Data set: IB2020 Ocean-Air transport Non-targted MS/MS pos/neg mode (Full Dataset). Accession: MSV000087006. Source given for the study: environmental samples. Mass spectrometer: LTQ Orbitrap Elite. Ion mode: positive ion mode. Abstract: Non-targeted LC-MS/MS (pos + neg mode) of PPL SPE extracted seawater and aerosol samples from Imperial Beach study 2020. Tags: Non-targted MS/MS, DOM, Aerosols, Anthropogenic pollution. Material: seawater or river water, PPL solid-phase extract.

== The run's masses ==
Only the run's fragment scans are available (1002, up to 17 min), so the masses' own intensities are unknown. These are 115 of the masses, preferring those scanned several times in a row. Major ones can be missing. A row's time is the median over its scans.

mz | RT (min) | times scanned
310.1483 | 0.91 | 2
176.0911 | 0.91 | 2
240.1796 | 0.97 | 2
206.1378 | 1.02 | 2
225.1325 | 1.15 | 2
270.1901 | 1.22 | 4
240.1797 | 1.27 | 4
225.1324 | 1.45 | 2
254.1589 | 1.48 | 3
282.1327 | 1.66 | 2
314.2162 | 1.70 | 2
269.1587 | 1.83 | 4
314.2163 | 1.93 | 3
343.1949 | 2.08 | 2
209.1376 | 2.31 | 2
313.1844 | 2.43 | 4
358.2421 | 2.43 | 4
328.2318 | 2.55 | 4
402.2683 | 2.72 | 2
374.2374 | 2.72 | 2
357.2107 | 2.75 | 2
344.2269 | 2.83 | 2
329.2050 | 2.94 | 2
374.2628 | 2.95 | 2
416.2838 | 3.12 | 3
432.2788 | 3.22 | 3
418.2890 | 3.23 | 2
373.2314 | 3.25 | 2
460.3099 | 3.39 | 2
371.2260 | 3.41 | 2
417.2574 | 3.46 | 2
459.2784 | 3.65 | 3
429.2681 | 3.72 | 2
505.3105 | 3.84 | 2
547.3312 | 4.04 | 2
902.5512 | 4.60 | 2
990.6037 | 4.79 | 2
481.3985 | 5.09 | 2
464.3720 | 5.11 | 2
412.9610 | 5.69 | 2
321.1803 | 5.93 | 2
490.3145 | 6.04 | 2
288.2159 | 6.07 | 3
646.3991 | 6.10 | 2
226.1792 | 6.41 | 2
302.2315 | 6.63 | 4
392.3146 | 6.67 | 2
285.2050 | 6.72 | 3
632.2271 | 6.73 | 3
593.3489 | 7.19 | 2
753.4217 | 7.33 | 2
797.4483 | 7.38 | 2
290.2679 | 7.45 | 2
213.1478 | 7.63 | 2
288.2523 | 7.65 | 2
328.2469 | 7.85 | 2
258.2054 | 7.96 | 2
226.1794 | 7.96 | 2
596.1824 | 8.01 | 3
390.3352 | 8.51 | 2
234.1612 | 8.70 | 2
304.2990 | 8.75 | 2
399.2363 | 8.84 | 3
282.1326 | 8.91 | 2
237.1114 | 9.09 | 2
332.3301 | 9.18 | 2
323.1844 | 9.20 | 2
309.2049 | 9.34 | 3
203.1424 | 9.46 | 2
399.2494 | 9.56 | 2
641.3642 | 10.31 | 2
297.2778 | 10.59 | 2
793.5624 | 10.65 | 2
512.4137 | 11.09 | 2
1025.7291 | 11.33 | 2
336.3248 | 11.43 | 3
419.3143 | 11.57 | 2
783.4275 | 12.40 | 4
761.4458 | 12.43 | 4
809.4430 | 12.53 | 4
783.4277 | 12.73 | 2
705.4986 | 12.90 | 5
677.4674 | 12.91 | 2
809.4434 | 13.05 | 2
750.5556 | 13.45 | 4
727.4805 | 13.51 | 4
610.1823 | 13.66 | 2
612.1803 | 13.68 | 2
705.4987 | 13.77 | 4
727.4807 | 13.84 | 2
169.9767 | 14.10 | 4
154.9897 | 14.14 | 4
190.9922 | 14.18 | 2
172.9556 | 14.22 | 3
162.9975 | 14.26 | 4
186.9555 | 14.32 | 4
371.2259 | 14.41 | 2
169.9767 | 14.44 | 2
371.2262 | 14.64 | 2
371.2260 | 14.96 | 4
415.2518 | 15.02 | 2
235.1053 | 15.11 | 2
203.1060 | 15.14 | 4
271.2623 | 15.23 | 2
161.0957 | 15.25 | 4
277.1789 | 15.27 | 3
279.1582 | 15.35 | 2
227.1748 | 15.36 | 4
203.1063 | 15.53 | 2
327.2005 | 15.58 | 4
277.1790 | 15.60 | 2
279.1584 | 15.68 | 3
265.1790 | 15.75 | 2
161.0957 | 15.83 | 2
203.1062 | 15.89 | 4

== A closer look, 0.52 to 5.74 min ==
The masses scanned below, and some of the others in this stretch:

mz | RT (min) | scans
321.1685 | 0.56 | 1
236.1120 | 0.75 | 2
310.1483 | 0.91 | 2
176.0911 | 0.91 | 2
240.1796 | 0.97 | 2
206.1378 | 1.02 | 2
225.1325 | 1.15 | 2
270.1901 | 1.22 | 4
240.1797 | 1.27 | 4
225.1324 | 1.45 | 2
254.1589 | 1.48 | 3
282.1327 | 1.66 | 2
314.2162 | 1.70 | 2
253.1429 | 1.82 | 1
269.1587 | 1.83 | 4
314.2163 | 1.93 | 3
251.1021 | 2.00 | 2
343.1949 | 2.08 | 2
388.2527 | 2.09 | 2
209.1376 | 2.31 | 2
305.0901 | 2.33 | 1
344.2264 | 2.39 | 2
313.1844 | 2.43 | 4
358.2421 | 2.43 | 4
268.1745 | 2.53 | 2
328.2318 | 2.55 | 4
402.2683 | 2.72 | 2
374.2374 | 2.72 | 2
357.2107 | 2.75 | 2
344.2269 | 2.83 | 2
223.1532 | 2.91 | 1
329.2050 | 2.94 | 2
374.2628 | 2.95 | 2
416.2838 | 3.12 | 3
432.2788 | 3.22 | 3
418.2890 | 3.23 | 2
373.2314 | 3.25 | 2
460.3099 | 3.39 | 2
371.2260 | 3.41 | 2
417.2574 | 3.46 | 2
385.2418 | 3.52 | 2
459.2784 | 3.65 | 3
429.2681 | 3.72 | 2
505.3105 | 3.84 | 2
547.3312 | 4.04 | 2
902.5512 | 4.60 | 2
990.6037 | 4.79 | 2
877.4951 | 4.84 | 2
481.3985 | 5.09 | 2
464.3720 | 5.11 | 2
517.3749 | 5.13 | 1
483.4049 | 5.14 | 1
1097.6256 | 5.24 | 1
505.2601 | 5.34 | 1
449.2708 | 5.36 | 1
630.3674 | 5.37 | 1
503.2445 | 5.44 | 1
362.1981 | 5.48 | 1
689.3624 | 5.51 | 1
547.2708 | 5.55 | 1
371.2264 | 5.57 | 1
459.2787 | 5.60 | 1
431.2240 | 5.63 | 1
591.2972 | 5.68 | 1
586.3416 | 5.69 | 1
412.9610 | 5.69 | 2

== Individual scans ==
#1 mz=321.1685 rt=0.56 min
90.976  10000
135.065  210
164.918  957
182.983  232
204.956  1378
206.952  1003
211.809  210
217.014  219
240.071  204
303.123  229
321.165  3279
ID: Best ion formula, uncertain: C18H25O5+. Another ion of the same compound would help confirm this.

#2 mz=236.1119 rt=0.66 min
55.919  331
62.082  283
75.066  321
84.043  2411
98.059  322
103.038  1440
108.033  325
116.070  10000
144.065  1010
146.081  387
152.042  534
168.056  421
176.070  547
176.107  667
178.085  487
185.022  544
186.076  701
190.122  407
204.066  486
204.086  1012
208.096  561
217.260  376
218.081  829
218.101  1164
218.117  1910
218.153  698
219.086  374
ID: Ion C9H18NO6+, likely [M+H]+ of C9H17NO6; structure open. This scan alone may not settle the call.
Peaks:
  218.101 C9H16NO5+
  204.086 C8H14NO5+
  144.065 C6H10NO3+
  116.070 C5H10NO2+
  103.038 C4H7O3+
  84.043 C4H6NO+
Candidates for C9H17NO6 [M+H]+, with the chance of each:
  O=C(O)CCCC(NCC(O)CO)C(=O)O (0.05)
  CC(NC(CCCC(=O)O)C(=O)O)C(O)O (0.05)
  Methyl 2-acetamido-2-deoxy-glucopyranoside, COC1OC(CO)C(O)C(O)C1NC(C)=O (0.03)
  not listed (0.87)

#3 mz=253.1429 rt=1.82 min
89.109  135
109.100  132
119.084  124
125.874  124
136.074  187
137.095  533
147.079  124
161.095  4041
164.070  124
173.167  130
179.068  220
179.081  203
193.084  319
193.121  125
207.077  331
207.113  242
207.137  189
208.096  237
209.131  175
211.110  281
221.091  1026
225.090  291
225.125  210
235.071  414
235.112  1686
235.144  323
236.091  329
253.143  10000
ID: Best ion formula, uncertain: C14H21O4+.
Peaks:
  253.143 precursor
  207.137 C13H19O2+
  193.084 C11H13O3+
  179.068 C10H11O3+
  161.095 C11H13O+
  137.095 C9H13O+

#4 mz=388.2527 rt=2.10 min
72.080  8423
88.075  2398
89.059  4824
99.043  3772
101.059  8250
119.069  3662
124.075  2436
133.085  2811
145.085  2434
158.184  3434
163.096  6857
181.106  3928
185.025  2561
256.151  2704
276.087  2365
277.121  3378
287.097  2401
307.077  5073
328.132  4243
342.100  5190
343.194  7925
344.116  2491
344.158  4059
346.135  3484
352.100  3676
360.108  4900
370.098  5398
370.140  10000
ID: Best ion formula, uncertain: C16H38NO9+.

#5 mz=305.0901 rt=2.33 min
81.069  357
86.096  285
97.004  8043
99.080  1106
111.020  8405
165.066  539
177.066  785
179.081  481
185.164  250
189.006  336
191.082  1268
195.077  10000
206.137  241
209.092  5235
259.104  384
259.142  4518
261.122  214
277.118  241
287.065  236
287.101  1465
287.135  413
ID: Best ion formula, uncertain: C9H23O7P2+. Likely class: Organic phosphonic acids and derivatives.
Peaks:
  209.092 C8H18O4P+
  195.077 C7H16O4P+
  191.082 C8H16O3P+
  179.081 C7H16O3P+
  177.066 C7H14O3P+
  165.066 C6H14O3P+
  111.020 C2H8O3P+
  99.080 C6H11O+
  97.004 CH6O3P+

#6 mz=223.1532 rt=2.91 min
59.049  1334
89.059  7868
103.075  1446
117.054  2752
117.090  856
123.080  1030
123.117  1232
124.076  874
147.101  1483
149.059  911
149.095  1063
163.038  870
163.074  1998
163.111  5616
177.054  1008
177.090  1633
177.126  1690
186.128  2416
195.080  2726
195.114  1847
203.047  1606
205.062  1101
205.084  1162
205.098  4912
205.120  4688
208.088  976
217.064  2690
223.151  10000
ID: The ion is C10H23O5+. This scan alone may not settle the call.

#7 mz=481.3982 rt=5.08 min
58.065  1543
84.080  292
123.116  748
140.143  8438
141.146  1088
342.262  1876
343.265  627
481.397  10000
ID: Ion C28H53N2O4+, likely [M+H]+ of C28H52N2O4; structure open. Likely class: Fatty Acyls.
Peaks:
  481.397 precursor
  342.262 C19H36NO4+
  140.143 C9H18N+
  123.116 C9H15+
  58.065 C3H8N+

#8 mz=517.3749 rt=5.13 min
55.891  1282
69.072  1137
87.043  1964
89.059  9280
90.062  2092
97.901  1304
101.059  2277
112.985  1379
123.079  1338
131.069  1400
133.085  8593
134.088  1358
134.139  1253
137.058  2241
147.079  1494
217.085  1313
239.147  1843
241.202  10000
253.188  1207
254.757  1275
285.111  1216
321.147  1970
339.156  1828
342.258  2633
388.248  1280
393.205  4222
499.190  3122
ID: Small ions: 133.085 C6H13O3+, 131.069 C6H11O3+, 101.059 C5H9O2+, 89.059 C4H9O2+, 87.043 C4H7O2+. Often a marker: 133.085 (polyethylene glycol unit), 89.059 (polyethylene glycol unit); isomers are possible.

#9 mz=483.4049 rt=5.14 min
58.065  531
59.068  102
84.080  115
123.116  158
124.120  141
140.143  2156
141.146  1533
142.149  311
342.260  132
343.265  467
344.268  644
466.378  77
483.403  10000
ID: Best ion formula, uncertain: C28H53N2O4+. The selected precursor is its M+2 isotope peak.

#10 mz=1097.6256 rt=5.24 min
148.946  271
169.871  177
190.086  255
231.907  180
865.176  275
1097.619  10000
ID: Best ion formula, uncertain: C48H98NaO25+. Another ion of the same compound would help confirm this.

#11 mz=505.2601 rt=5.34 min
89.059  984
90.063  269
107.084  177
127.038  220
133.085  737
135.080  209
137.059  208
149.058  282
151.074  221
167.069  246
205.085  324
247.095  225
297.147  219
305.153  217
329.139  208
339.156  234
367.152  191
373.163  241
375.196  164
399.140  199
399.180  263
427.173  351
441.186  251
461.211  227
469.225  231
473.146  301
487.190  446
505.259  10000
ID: Ion C22H42NaO11+, likely [M+Na]+ of C22H42O11; structure open. Another ion of the same compound would help confirm this.
Peaks:
  505.259 precursor
  375.196 C16H32NaO8+
  247.095 C14H15O4+
  205.085 C12H13O3+
  167.069 C9H11O3+
  151.074 C9H11O2+
  149.058 C9H9O2+
  137.059 C8H9O2+
  135.080 C9H11O+
  133.085 C6H13O3+
  127.038 C6H7O3+
  107.084 C8H11+
  89.059 C4H9O2+

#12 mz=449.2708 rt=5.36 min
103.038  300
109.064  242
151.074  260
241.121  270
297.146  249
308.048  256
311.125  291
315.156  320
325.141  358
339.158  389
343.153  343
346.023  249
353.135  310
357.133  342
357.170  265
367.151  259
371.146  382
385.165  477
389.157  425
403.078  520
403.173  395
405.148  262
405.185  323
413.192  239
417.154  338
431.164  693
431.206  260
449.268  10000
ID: The ion is C20H42NaO9+. Another ion of the same compound would help confirm this.

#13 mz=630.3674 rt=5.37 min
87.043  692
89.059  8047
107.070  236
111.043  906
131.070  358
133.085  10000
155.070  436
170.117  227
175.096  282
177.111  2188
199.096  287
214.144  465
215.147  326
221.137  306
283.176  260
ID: Best ion formula, uncertain: C28H56NO14+.
Peaks:
  177.111 C8H17O4+
  155.070 C8H11O3+
  133.085 C6H13O3+
  111.043 C6H7O2+
  89.059 C4H9O2+
  87.043 C4H7O2+

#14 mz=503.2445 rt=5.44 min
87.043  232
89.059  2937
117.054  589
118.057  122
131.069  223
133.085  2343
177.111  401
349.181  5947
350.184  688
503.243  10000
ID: Tentative formulas, best first: C22H40NaO11+, score 0.30. Small ions: 133.085 C6H13O3+, 117.054 C5H9O3+, 89.059 C4H9O2+. Often a marker: 133.085 (polyethylene glycol unit), 89.059 (polyethylene glycol unit); isomers are possible.

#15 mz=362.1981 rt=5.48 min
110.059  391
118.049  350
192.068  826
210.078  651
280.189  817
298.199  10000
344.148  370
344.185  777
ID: Best ion formula, uncertain: C17H32NO5S+. This scan alone may not settle the call.
Peaks:
  298.199 C16H28NO4+
  280.189 C16H26NO3+
  210.078 C7H16NO4S+
  192.068 C7H14NO3S+

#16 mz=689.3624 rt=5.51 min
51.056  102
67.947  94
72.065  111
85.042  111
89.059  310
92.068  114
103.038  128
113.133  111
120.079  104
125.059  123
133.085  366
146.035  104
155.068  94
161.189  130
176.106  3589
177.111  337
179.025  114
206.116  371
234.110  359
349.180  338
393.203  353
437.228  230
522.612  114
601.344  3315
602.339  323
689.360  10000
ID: Tentative formulas, best first: C36H53N2O11+, score 0.20. Small ions: 133.085 C6H13O3+, 89.059 C4H9O2+.

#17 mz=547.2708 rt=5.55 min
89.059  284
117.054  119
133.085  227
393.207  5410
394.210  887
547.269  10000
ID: Best ion formula, uncertain: C24H44NaO12+.
Peaks:
  547.269 precursor
  393.207 C16H34NaO9+
  133.085 C6H13O3+
  89.059 C4H9O2+

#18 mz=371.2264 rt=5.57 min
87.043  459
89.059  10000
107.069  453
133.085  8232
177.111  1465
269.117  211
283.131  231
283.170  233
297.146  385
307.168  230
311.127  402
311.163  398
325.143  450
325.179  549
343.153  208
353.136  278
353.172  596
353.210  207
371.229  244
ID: Tentatively Octaethylene glycol, OCCOCCOCCOCCOCCOCCOCCOCCO (C16H34O9, [M+H]+). Likely class: Organooxygen compounds.
Peaks:
  177.111 C8H17O4+
  133.085 C6H13O3+
  107.069 C4H11O3+
  89.059 C4H9O2+
  87.043 C4H7O2+
Candidates for C16H34O9 [M+H]+, with the chance of each:
  Octaethylene glycol, OCCOCCOCCOCCOCCOCCOCCOCCO (0.55)
  not listed (0.45)

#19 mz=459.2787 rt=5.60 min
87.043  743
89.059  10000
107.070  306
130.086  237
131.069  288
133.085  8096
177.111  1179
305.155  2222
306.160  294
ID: [M+H]+ of C20H42O11, probably decaethylene glycol, OCCOCCOCCOCCOCCOCCOCCOCCOCCOCCO. Likely class: Organooxygen compounds.
Peaks:
  177.111 C8H17O4+ (piece *CCOCCOCCOCCO)
  133.085 C6H13O3+ (piece *CCOCCOCCO)
  89.059 C4H9O2+ (piece *CCOCCO)
  87.043 C4H7O2+
Candidates for C20H42O11 [M+H]+, with the chance of each:
  decaethylene glycol, OCCOCCOCCOCCOCCOCCOCCOCCOCCOCCO (0.71)
  not listed (0.29)

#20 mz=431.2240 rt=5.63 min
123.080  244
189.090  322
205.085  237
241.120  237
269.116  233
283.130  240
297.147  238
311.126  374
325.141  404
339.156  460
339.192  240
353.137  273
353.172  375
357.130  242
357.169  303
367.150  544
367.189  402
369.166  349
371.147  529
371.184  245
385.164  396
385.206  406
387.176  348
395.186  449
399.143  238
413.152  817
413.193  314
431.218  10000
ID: Small ions: 123.080 C8H11O+.

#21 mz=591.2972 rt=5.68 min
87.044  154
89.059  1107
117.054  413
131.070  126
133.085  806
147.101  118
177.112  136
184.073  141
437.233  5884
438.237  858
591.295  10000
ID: Ion C26H48NaO13+, likely [M+Na]+ of C26H48O13; structure open. Another ion of the same compound would help confirm this.
Peaks:
  591.295 precursor
  437.233 C18H38NaO10+
  133.085 C6H13O3+
  117.054 C5H9O3+
  89.059 C4H9O2+

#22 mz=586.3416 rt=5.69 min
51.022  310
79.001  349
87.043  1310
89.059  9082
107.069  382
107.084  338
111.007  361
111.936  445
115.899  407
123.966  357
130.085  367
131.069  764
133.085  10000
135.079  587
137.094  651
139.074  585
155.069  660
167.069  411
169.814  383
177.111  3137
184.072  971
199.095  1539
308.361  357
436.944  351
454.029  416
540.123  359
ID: Appears at about the same time as scan 21, and together they fit one molecule, C26H48O13, as [M+Na]+ there and [M+NH4]+ here. That would make the ion C26H52NO13+.
Peaks:
  199.095 C10H15O4+
  177.111 C8H17O4+
  167.069 C9H11O3+
  155.069 C8H11O3+
  139.074 C8H11O2+
  137.094 C9H13O+
  135.079 C9H11O+
  133.085 C6H13O3+
  131.069 C6H11O3+
  89.059 C4H9O2+
  87.043 C4H7O2+

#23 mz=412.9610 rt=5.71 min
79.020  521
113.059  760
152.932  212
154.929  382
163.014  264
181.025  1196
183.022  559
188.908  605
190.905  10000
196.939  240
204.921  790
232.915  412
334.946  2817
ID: Reads as inorganic or metal-containing ion.

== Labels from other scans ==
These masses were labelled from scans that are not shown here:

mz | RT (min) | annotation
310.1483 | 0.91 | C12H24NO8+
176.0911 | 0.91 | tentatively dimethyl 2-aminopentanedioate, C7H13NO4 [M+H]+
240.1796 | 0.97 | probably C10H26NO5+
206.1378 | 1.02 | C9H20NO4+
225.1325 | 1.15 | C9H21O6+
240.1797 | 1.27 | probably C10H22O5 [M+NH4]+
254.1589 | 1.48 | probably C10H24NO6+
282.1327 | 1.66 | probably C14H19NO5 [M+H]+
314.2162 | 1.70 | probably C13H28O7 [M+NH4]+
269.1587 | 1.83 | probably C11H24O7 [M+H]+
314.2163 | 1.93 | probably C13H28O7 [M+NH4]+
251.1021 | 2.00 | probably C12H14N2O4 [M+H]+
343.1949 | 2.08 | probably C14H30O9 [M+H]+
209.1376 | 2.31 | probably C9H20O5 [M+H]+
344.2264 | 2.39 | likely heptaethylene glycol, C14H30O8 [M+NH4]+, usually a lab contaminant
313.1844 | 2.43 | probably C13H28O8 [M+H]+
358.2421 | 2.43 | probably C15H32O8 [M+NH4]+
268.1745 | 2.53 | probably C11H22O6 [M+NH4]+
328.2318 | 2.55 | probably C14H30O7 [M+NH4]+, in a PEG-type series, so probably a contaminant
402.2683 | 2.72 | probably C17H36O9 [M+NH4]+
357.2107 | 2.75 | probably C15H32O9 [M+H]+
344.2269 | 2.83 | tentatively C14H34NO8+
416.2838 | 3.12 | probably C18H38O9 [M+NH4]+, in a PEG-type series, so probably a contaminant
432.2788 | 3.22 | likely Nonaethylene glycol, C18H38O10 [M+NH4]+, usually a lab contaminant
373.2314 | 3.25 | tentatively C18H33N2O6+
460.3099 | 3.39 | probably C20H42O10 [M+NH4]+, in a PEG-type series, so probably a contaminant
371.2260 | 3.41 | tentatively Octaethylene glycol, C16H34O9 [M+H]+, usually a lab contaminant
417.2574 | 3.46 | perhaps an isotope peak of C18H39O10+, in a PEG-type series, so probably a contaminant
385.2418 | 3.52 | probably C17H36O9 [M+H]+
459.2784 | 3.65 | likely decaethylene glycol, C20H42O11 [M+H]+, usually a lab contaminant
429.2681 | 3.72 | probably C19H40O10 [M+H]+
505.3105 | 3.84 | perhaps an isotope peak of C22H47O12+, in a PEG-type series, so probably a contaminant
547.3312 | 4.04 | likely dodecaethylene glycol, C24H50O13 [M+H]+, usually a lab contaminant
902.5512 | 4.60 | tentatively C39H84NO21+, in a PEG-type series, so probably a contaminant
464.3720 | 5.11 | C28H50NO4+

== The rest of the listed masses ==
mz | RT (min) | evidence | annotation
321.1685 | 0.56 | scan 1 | tentatively C18H25O5+
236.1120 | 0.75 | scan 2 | probably C9H17NO6 [M+H]+
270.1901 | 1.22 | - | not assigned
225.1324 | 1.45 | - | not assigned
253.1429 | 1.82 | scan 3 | tentatively C14H21O4+
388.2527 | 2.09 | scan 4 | tentatively C16H38NO9+
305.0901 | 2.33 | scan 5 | tentatively C9H23O7P2+
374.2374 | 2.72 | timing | probably [M+NH4]+ of the molecule that gives 357.2107 (C15H32O9)
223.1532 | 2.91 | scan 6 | probably C10H23O5+
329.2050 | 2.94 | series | likely an ethoxylated polymer, one of a series with steps of C2H4O
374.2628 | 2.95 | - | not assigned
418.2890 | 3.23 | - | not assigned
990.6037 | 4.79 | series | likely an ethoxylated polymer, one of a series with steps of C2H4O
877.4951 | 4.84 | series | likely an ethoxylated polymer, one of a series with steps of C2H4O
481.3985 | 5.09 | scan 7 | probably C28H52N2O4 [M+H]+
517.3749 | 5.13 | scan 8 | not assigned
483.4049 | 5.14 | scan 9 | perhaps an isotope peak of C28H53N2O4+
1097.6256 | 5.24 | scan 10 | tentatively C48H98NaO25+, in a PEG-type series, so probably a contaminant
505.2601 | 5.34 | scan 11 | probably C22H42O11 [M+Na]+
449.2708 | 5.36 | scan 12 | probably C20H42NaO9+
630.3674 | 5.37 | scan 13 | tentatively C28H56NO14+
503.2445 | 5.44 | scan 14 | not assigned
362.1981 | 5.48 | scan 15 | tentatively C17H32NO5S+
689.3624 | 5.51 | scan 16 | not assigned
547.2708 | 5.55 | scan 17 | tentatively C24H44NaO12+
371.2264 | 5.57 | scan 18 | tentatively Octaethylene glycol, C16H34O9 [M+H]+, usually a lab contaminant
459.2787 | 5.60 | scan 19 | likely decaethylene glycol, C20H42O11 [M+H]+, usually a lab contaminant
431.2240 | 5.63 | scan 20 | not assigned
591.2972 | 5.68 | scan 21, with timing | probably [M+Na]+ of the molecule that gives 586.3416 (C26H48O13)
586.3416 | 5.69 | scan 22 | probably C26H48O13 [M+NH4]+
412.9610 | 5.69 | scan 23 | probably an inorganic or metal-containing ion

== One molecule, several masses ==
- At 2.75 min, 2 masses probably come from one molecule, C15H32O9: 357.2107 [M+H]+ and 374.2374 [M+NH4]+.
- At 5.69 min, 2 masses probably come from one molecule, C26H48O13: 586.3416 [M+NH4]+ and 591.2972 [M+Na]+.